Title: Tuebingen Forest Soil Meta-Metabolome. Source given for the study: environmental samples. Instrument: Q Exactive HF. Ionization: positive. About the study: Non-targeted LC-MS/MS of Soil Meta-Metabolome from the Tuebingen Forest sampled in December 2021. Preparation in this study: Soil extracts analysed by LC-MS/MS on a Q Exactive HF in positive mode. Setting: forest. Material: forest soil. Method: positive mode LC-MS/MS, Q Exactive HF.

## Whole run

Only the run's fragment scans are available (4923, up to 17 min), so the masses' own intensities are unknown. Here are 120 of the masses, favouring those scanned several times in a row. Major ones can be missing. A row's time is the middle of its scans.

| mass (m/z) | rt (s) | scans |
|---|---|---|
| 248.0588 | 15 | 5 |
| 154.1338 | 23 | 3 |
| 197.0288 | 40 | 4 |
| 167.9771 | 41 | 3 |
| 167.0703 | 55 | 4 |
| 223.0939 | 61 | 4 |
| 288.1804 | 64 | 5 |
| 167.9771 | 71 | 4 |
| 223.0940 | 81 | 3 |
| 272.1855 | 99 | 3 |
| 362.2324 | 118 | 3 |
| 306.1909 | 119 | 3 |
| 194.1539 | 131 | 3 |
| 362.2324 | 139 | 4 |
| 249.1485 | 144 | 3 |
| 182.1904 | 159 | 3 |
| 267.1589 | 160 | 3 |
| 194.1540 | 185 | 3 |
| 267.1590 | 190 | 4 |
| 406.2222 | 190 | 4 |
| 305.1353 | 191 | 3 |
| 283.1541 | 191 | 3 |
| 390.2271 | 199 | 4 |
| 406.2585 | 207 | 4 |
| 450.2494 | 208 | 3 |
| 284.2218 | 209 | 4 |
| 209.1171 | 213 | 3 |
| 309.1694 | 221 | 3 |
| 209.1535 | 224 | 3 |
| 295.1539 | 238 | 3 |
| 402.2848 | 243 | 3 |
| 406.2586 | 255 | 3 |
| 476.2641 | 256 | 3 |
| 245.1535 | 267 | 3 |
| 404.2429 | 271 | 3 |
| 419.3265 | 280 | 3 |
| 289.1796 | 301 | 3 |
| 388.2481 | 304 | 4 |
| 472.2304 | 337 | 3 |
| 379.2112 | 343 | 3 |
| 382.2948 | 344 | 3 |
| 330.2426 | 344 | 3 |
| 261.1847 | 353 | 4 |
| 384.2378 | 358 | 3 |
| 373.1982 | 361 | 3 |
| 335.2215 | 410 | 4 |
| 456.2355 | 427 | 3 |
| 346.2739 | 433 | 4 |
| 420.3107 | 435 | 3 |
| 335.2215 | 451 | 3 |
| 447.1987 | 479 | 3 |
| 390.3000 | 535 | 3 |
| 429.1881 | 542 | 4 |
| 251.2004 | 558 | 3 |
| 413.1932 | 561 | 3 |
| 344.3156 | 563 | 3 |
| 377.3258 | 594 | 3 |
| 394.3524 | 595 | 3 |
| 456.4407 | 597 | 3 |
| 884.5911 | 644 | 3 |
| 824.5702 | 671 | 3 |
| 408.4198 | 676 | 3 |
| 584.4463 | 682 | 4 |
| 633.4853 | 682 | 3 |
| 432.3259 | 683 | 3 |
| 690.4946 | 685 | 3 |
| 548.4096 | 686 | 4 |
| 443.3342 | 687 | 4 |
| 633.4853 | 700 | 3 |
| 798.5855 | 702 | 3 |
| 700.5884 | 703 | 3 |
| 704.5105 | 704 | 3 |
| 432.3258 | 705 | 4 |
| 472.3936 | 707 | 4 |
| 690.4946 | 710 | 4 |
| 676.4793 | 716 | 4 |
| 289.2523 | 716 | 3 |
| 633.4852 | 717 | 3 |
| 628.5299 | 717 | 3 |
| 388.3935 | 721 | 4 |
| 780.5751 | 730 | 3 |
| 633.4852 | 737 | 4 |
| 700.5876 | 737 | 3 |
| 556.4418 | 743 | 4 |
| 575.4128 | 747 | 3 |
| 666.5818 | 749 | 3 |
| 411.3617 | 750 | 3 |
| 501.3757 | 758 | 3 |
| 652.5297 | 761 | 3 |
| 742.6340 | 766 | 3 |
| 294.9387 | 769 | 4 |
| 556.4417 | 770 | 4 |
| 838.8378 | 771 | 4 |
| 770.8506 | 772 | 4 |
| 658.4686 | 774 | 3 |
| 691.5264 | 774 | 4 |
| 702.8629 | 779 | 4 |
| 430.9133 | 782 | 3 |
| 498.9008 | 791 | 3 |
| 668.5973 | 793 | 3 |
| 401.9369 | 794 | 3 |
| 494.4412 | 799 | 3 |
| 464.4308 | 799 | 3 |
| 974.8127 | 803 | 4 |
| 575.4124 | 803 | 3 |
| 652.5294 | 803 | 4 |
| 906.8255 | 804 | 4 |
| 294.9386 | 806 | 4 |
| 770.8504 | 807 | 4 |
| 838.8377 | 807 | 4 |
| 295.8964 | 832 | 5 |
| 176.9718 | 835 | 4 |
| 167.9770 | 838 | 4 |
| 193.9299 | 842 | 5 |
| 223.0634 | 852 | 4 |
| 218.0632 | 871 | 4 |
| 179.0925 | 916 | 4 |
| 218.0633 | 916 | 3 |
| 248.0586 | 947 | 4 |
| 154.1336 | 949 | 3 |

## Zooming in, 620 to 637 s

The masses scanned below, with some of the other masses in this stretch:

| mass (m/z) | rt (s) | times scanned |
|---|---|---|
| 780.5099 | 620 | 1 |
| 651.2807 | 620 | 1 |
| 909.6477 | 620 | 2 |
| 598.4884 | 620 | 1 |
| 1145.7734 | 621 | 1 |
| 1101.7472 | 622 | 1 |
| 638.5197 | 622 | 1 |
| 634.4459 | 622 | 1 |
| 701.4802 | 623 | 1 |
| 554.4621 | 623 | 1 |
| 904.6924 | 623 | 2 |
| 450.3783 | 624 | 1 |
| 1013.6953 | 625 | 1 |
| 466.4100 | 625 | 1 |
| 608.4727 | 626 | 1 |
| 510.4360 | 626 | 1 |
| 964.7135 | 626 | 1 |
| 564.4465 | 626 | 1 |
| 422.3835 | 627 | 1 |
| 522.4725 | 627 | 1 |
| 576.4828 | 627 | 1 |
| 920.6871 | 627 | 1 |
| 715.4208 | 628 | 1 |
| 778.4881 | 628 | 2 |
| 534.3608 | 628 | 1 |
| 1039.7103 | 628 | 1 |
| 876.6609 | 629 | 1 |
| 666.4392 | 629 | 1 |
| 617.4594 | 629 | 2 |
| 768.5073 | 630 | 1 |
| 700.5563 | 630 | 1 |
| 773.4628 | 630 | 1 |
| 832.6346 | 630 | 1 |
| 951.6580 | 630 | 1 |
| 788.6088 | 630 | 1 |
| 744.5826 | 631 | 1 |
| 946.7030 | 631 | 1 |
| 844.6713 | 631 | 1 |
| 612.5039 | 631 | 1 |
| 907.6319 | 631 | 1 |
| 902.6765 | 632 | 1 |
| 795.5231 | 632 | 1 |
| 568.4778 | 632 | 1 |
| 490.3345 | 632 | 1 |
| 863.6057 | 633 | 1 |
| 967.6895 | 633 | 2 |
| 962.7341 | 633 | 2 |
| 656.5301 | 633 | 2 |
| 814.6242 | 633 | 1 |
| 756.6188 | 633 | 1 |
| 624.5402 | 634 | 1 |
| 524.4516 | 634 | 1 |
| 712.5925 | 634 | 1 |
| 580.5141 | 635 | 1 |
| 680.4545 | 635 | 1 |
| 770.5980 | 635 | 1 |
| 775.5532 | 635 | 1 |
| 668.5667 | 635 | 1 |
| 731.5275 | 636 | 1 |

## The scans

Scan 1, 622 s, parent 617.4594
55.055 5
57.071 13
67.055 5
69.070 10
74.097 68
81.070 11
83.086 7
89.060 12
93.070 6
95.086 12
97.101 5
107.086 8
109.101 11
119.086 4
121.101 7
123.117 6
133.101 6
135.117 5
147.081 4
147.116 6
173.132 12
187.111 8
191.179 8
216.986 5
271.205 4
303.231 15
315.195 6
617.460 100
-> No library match. No confident formula. Low-mass fragments fit 119.086 C9H11+, 109.101 C8H13+, 107.086 C8H11+, 97.101 C7H13+, 95.086 C7H11+, 93.070 C7H9+, 89.060 C4H9O2+, 83.086 C6H11+, 81.070 C6H9+, 74.097 C4H12N+, 69.070 C5H9+.

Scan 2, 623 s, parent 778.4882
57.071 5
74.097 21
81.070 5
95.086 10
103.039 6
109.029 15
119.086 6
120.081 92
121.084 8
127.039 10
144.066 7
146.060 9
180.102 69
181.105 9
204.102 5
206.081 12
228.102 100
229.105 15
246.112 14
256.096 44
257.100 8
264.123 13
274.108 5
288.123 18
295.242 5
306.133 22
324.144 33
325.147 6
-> The ion is C46H68NO9+. Class: Prenol lipids.
Peak formulas, by exact mass:
  57.071 C4H9+
  74.097 C4H12N+
  81.070 C6H9+
  95.086 C7H11+
  103.039 C4H7O3+
  109.029 C6H5O2+
  119.086 C9H11+
  120.081 C8H10N+
  127.039 C6H7O3+
  144.066 C6H10NO3+
  146.060 C9H8NO+
  180.102 C10H14NO2+
  204.102 C12H14NO2+
  206.081 C11H12NO3+
  228.102 C14H14NO2+
  246.112 C14H16NO3+
  256.096 C15H14NO3+
  264.123 C14H18NO4+
  274.108 C15H16NO4+
  288.123 C16H18NO4+
  295.242 C22H31+
  306.133 C16H20NO5+
  324.144 C16H22NO6+

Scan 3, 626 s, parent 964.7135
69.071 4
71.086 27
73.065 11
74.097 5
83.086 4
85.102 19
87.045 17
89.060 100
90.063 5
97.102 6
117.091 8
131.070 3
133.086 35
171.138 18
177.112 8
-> Likely formula C48H98O17 ([M+NH4]+, ion C48H102NO17+).
Peak formulas, by exact mass:
  69.071 C5H9+
  71.086 C5H11+
  73.065 C4H9O+
  83.086 C6H11+
  85.102 C6H13+
  87.045 C4H7O2+
  89.060 C4H9O2+
  97.102 C7H13+
  117.091 C6H13O2+
  171.138 C10H19O2+
  177.112 C8H17O4+

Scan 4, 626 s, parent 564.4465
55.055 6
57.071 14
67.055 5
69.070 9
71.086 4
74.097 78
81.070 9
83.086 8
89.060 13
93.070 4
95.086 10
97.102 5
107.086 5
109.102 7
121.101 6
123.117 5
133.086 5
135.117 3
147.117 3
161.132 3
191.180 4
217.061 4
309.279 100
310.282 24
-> The ion is C30H62NO8+.
Peak formulas, by exact mass:
  55.055 C4H7+
  57.071 C4H9+
  67.055 C5H7+
  69.070 C5H9+
  81.070 C6H9+
  83.086 C6H11+
  93.070 C7H9+
  95.086 C7H11+
  97.102 C7H13+
  107.086 C8H11+
  109.102 C8H13+
  309.279 C20H37O2+

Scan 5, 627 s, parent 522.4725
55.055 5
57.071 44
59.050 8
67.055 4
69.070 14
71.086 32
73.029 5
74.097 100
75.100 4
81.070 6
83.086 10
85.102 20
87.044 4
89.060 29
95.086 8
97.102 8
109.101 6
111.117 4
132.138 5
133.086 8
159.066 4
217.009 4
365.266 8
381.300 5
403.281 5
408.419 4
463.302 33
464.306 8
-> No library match. No confident formula. Low-mass fragments fit 132.138 C7H18NO+, 109.101 C8H13+, 97.102 C7H13+, 95.086 C7H11+, 89.060 C4H9O2+, 85.102 C6H13+, 83.086 C6H11+, 81.070 C6H9+, 74.097 C4H12N+, 71.086 C5H11+, 69.070 C5H9+.

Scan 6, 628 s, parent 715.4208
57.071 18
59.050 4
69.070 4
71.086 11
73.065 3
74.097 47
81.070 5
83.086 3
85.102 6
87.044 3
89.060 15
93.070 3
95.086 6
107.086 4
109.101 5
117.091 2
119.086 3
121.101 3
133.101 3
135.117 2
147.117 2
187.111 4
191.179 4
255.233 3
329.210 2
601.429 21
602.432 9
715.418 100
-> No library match. No confident formula. Low-mass fragments fit 119.086 C9H11+, 109.101 C8H13+, 107.086 C8H11+, 95.086 C7H11+, 93.070 C7H9+, 89.060 C4H9O2+, 87.044 C4H7O2+, 85.102 C6H13+, 83.086 C6H11+, 81.070 C6H9+, 74.097 C4H12N+, 73.065 C4H9O+, 71.086 C5H11+, 69.070 C5H9+.

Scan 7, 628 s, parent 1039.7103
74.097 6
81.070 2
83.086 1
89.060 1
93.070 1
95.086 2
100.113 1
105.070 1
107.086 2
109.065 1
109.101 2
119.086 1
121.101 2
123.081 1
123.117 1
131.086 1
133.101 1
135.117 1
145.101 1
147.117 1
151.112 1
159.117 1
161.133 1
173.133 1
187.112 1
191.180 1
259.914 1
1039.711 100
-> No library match. No confident formula. Low-mass fragments fit 161.133 C12H17+, 151.112 C10H15O+, 123.081 C8H11O+, 119.086 C9H11+, 109.101 C8H13+, 109.065 C7H9O+, 107.086 C8H11+, 105.070 C8H9+, 100.113 C6H14N+, 95.086 C7H11+, 93.070 C7H9+, 89.060 C4H9O2+, 83.086 C6H11+, 81.070 C6H9+, 74.097 C4H12N+.

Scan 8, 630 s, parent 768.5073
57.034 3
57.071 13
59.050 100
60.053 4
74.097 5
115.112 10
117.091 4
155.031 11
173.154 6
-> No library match. No confident formula. Low-mass fragments fit 173.154 C10H21O2+, 115.112 C7H15O+, 74.097 C4H12N+.

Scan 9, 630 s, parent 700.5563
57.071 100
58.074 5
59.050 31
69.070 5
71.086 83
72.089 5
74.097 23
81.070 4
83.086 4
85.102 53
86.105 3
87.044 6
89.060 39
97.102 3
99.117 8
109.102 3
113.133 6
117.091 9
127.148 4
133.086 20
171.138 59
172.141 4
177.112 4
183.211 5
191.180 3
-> The ion is C36H78NO11+. Class: Organooxygen compounds.
Peak formulas, by exact mass:
  57.071 C4H9+
  59.050 C3H7O+
  69.070 C5H9+
  71.086 C5H11+
  85.102 C6H13+
  87.044 C4H7O2+
  89.060 C4H9O2+
  99.117 C7H15+
  113.133 C8H17+
  117.091 C6H13O2+
  127.148 C9H19+
  171.138 C10H19O2+
  183.211 C13H27+

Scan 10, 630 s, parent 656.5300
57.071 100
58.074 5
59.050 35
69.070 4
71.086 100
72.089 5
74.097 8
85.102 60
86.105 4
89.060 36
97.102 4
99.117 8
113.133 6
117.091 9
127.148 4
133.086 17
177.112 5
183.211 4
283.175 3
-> Likely formula C34H70O10 ([M+NH4]+, ion C34H74NO10+). Class: Organooxygen compounds.
Peak formulas, by exact mass:
  57.071 C4H9+
  59.050 C3H7O+
  69.070 C5H9+
  71.086 C5H11+
  85.102 C6H13+
  99.117 C7H15+
  113.133 C8H17+
  117.091 C6H13O2+
  183.211 C13H27+
Candidates for C34H70O10 [M+NH4]+, with the chance of each:
  CCCCCCCCCCCCOCC(C)OCC(C)OCC(C)OCC(C)OCCOCCOCCOCCOCCO 0.26
  CCCCCCCCCCCCCOCC(C)OCC(C)OCC(C)OCCOCCOCCOCCOCCOCCO 0.06
  other 0.68

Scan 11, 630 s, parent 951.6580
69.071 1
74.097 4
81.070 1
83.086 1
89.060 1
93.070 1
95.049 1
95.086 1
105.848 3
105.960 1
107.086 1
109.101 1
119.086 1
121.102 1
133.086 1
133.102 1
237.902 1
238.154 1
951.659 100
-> Likely formula C48H96O16 ([M+Na]+, ion C48H96NaO16+). This ion alone may not settle the call.
Peak formulas, by exact mass:
  69.071 C5H9+
  81.070 C6H9+
  83.086 C6H11+
  89.060 C4H9O2+
  93.070 C7H9+
  95.049 C6H7O+
  95.086 C7H11+
  107.086 C8H11+
  109.101 C8H13+
  119.086 C9H11+
  951.659 C48H96NaO16+ precursor

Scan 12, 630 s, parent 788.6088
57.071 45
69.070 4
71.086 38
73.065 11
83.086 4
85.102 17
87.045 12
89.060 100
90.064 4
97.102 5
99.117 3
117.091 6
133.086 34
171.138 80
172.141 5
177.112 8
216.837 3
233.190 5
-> Likely formula C40H82O13 ([M+NH4]+, ion C40H86NO13+). Class: Organooxygen compounds.
Peak formulas, by exact mass:
  57.071 C4H9+
  69.070 C5H9+
  71.086 C5H11+
  73.065 C4H9O+
  83.086 C6H11+
  85.102 C6H13+
  87.045 C4H7O2+
  89.060 C4H9O2+
  97.102 C7H13+
  117.091 C6H13O2+
  171.138 C10H19O2+
  177.112 C8H17O4+
  233.190 C16H25O+
Candidates for C40H82O13 [M+NH4]+, with the chance of each:
  CCCCCCCCCCCCCCCCOCCOCCOCCOCCOCCOCCOCCOCCOCCOCCOCCOCCO 0.48
  CCCCCCCCCCCCC(CC)COCCOCCOCCOCCOCCOCCOCCOCCOCCOCCOCCOCCO 0.03
  other 0.49

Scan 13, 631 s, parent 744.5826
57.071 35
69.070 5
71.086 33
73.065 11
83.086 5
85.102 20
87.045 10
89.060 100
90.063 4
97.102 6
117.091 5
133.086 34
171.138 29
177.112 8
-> Likely formula C38H78O12 ([M+NH4]+, ion C38H82NO12+). Class: Organooxygen compounds.
Peak formulas, by exact mass:
  57.071 C4H9+
  69.070 C5H9+
  71.086 C5H11+
  73.065 C4H9O+
  83.086 C6H11+
  85.102 C6H13+
  87.045 C4H7O2+
  89.060 C4H9O2+
  97.102 C7H13+
  117.091 C6H13O2+
  171.138 C10H19O2+
  177.112 C8H17O4+
Candidates for C38H78O12 [M+NH4]+, with the chance of each:
  CCCCCCCCCCCCCCCCOCCOCCOCCOCCOCCOCCOCCOCCOCCOCCOCCO 0.44
  other 0.56

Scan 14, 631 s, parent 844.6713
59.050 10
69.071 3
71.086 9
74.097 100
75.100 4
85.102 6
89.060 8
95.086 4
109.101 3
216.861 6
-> Best ion formula, uncertain: C44H94NO13+. This spectrum alone may not be enough to confirm it.
Peak formulas, by exact mass:
  59.050 C3H7O+
  71.086 C5H11+
  85.102 C6H13+

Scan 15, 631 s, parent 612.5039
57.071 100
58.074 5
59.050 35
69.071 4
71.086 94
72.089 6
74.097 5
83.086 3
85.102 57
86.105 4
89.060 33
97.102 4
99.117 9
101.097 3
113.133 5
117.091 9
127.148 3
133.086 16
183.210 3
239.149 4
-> [M+NH4]+ of C32H66O9; a weak lead is CCCCCCCCCCCCOCCOCCOCCOCCOCCOCCOCCOCCOCCCC or something close to it. Class: Organooxygen compounds.
Peak formulas, by exact mass:
  57.071 C4H9+
  59.050 C3H7O+
  69.071 C5H9+
  71.086 C5H11+
  85.102 C6H13+
  99.117 C7H15+
  113.133 C8H17+
  117.091 C6H13O2+

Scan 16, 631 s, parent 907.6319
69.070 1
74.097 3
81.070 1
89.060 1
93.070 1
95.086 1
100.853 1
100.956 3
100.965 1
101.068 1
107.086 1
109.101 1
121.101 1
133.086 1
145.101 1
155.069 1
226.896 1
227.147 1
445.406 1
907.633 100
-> Best ion formula, uncertain: C46H92NaO15+. This ion alone may not settle the call.

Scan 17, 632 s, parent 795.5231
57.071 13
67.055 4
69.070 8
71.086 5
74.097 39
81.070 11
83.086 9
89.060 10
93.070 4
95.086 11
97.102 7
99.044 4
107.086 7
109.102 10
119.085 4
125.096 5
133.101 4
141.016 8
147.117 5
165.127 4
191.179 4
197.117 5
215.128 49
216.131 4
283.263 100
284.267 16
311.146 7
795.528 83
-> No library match. No confident formula. Low-mass fragments fit 125.096 C8H13O+, 109.102 C8H13+, 107.086 C8H11+, 97.102 C7H13+, 81.070 C6H9+, 71.086 C5H11+, 69.070 C5H9+.

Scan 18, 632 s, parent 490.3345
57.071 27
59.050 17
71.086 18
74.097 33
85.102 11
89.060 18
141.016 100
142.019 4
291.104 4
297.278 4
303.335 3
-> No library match. No confident formula. Low-mass fragments fit 89.060 C4H9O2+, 85.102 C6H13+, 74.097 C4H12N+.

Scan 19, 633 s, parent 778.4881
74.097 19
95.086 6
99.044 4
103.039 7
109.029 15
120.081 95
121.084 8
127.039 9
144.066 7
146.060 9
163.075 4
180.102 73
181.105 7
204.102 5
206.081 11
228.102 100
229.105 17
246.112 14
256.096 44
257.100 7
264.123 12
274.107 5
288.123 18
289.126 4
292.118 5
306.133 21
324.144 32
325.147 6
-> The ion is C46H68NO9+. Class: Prenol lipids.
Peak formulas, by exact mass:
  74.097 C4H12N+
  95.086 C7H11+
  99.044 C5H7O2+
  103.039 C4H7O3+
  109.029 C6H5O2+
  120.081 C8H10N+
  127.039 C6H7O3+
  144.066 C6H10NO3+
  146.060 C9H8NO+
  180.102 C10H14NO2+
  204.102 C12H14NO2+
  206.081 C11H12NO3+
  228.102 C14H14NO2+
  246.112 C14H16NO3+
  256.096 C15H14NO3+
  264.123 C14H18NO4+
  274.107 C15H16NO4+
  288.123 C16H18NO4+
  292.118 C15H18NO5+
  306.133 C16H20NO5+
  324.144 C16H22NO6+

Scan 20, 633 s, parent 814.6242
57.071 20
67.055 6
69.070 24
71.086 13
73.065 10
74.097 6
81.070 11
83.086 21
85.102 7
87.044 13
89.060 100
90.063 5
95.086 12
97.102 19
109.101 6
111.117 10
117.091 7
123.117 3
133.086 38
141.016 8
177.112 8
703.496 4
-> Likely formula C42H84O13 ([M+NH4]+, ion C42H88NO13+). Class: Organooxygen compounds.
Peak formulas, by exact mass:
  57.071 C4H9+
  67.055 C5H7+
  69.070 C5H9+
  71.086 C5H11+
  73.065 C4H9O+
  81.070 C6H9+
  83.086 C6H11+
  85.102 C6H13+
  87.044 C4H7O2+
  89.060 C4H9O2+
  95.086 C7H11+
  97.102 C7H13+
  109.101 C8H13+
  111.117 C8H15+
  117.091 C6H13O2+
  177.112 C8H17O4+
Candidates for C42H84O13 [M+NH4]+, with the chance of each:
  CCCCCCCCC=CCCCCCCCCOCCOCCOCCOCCOCCOCCOCCOCCOCCOCCOCCOCCO (in silico) 0.14
  other 0.86

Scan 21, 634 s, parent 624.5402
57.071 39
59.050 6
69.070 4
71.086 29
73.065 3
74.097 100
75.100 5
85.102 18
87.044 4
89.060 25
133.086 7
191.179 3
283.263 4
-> Best ion formula, uncertain: C34H74NO8+.
Peak formulas, by exact mass:
  57.071 C4H9+
  59.050 C3H7O+
  71.086 C5H11+
  85.102 C6H13+
  87.044 C4H7O2+

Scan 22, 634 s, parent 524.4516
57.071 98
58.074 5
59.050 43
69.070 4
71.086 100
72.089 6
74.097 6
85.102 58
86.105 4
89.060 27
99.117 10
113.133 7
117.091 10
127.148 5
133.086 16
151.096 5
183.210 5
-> Likely formula C28H58O7 ([M+NH4]+, ion C28H62NO7+). Class: Organooxygen compounds.
Peak formulas, by exact mass:
  57.071 C4H9+
  59.050 C3H7O+
  71.086 C5H11+
  85.102 C6H13+
  99.117 C7H15+
  113.133 C8H17+
  117.091 C6H13O2+
  127.148 C9H19+
  151.096 C6H15O4+
  183.210 C13H27+
Candidates for C28H58O7 [M+NH4]+, with the chance of each:
  CCCCCCCCCCCCOCC(C)OCC(C)OCC(C)OCC(C)OCCOCCO 0.12
  CCCCCCCCCCOCC(C)OCC(C)OCC(C)OCC(C)OCC(C)OCC(C)O (in silico) 0.09
  other 0.79

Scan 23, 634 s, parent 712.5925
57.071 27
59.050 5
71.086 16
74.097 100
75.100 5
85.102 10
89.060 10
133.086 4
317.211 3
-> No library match. No confident formula. Low-mass fragments fit 89.060 C4H9O2+, 85.102 C6H13+, 74.097 C4H12N+.

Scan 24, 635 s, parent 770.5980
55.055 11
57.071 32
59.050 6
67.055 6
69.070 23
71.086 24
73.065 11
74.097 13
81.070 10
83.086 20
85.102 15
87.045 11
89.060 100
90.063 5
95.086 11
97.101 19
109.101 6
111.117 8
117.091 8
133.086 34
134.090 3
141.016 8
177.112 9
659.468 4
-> Likely formula C40H80O12 ([M+NH4]+, ion C40H84NO12+).
Peak formulas, by exact mass:
  55.055 C4H7+
  57.071 C4H9+
  59.050 C3H7O+
  67.055 C5H7+
  69.070 C5H9+
  71.086 C5H11+
  73.065 C4H9O+
  81.070 C6H9+
  83.086 C6H11+
  85.102 C6H13+
  87.045 C4H7O2+
  89.060 C4H9O2+
  95.086 C7H11+
  97.101 C7H13+
  109.101 C8H13+
  111.117 C8H15+
  117.091 C6H13O2+
  177.112 C8H17O4+
Candidates for C40H80O12 [M+NH4]+, with the chance of each:
  CCCCCCCCC=CCCCCCCCCOCCOCCOCCOCCOCCOCCOCCOCCOCCOCCOCCO (in silico) 0.20
  other 0.80

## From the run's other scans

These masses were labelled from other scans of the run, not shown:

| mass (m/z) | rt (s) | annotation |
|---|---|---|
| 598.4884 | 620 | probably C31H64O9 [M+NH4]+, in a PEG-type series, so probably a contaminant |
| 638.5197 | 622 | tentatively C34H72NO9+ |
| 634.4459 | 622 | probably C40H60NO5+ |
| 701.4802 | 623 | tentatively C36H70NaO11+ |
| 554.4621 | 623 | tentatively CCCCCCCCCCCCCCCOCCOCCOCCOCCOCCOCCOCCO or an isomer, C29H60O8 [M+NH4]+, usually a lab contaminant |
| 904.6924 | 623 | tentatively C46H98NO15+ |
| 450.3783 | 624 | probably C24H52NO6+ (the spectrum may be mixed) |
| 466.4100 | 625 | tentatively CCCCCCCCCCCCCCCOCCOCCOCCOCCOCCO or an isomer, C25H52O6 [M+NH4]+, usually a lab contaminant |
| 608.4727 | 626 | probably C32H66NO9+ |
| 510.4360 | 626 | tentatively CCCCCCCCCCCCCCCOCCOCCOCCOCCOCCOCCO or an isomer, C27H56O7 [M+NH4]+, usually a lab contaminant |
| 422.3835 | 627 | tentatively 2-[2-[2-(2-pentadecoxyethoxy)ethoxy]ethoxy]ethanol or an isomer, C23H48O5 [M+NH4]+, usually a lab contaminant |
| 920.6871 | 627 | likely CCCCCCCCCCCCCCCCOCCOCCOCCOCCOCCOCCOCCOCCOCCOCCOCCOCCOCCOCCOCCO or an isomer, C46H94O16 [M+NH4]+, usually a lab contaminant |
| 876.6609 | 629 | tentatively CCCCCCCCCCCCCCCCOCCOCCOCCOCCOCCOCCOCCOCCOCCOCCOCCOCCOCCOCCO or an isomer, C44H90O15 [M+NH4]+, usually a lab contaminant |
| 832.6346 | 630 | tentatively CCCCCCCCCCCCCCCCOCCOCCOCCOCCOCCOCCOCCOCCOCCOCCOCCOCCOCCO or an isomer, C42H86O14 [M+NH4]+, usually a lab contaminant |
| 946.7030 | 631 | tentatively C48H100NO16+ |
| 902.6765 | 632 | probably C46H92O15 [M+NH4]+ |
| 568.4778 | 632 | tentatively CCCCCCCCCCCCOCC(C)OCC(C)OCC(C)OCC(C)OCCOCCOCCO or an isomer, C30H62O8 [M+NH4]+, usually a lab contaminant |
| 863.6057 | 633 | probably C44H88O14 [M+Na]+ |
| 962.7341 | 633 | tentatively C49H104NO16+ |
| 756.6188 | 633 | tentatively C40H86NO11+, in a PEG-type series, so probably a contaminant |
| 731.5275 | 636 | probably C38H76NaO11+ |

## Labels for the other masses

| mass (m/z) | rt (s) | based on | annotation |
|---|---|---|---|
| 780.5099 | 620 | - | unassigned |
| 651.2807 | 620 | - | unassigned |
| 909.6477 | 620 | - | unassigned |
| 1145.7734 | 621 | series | likely an ethoxylated polymer, one of a series 44.026 Da apart in neutral mass |
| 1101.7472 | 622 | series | likely an ethoxylated polymer, one of a series 44.026 Da apart in neutral mass |
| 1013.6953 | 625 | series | likely an ethoxylated polymer, one of a series 44.026 Da apart in neutral mass |
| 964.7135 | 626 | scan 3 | probably C48H98O17 [M+NH4]+, in a PEG-type series, so probably a contaminant |
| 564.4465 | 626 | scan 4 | C30H62NO8+ |
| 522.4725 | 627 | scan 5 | unassigned |
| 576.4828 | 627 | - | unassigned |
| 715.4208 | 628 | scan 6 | unassigned |
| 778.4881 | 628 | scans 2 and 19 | C46H68NO9+ |
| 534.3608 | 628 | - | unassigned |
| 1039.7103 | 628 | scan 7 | unassigned |
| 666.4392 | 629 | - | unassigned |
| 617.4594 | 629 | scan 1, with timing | probably [M+Na]+ of the molecule that gives 612.5039 (tentatively CCCCCCCCCCCCOCCOCCOCCOCCOCCOCCOCCOCCOCCCC or an isomer), usually a lab contaminant |
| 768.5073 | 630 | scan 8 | unassigned |
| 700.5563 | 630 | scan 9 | C36H78NO11+, in a PEG-type series, so probably a contaminant |
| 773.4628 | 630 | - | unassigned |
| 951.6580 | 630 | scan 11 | probably C48H96O16 [M+Na]+ |
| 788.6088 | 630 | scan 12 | probably C40H82O13 [M+NH4]+ |
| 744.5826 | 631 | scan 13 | probably C38H78O12 [M+NH4]+, in a PEG-type series, so probably a contaminant |
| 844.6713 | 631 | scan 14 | tentatively C44H94NO13+, in a PEG-type series, so probably a contaminant |
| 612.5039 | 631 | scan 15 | tentatively CCCCCCCCCCCCOCCOCCOCCOCCOCCOCCOCCOCCOCCCC or an isomer, C32H66O9 [M+NH4]+, usually a lab contaminant |
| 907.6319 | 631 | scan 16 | tentatively C46H92NaO15+ |
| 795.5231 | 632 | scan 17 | unassigned |
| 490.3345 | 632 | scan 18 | unassigned |
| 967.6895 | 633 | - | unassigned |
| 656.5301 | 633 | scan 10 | probably C34H70O10 [M+NH4]+, in a PEG-type series, so probably a contaminant |
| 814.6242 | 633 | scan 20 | probably C42H84O13 [M+NH4]+ |
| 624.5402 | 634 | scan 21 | tentatively C34H74NO8+, in a PEG-type series, so probably a contaminant |
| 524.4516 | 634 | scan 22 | probably C28H58O7 [M+NH4]+ |
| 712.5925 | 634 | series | likely an ethoxylated polymer, one of a series 44.026 Da apart in neutral mass |
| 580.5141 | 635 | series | likely an ethoxylated polymer, one of a series 44.026 Da apart in neutral mass |
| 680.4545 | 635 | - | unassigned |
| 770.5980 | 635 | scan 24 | probably C40H80O12 [M+NH4]+ |
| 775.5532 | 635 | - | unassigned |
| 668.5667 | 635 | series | likely an ethoxylated polymer, one of a series 44.026 Da apart in neutral mass |

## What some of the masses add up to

- At 631 s, 2 masses probably come from one molecule, tentatively CCCCCCCCCCCCOCCOCCOCCOCCOCCOCCOCCOCCOCCCC or an isomer (C32H66O9), usually a lab contaminant: 612.5039 [M+NH4]+ and 617.4594 [M+Na]+.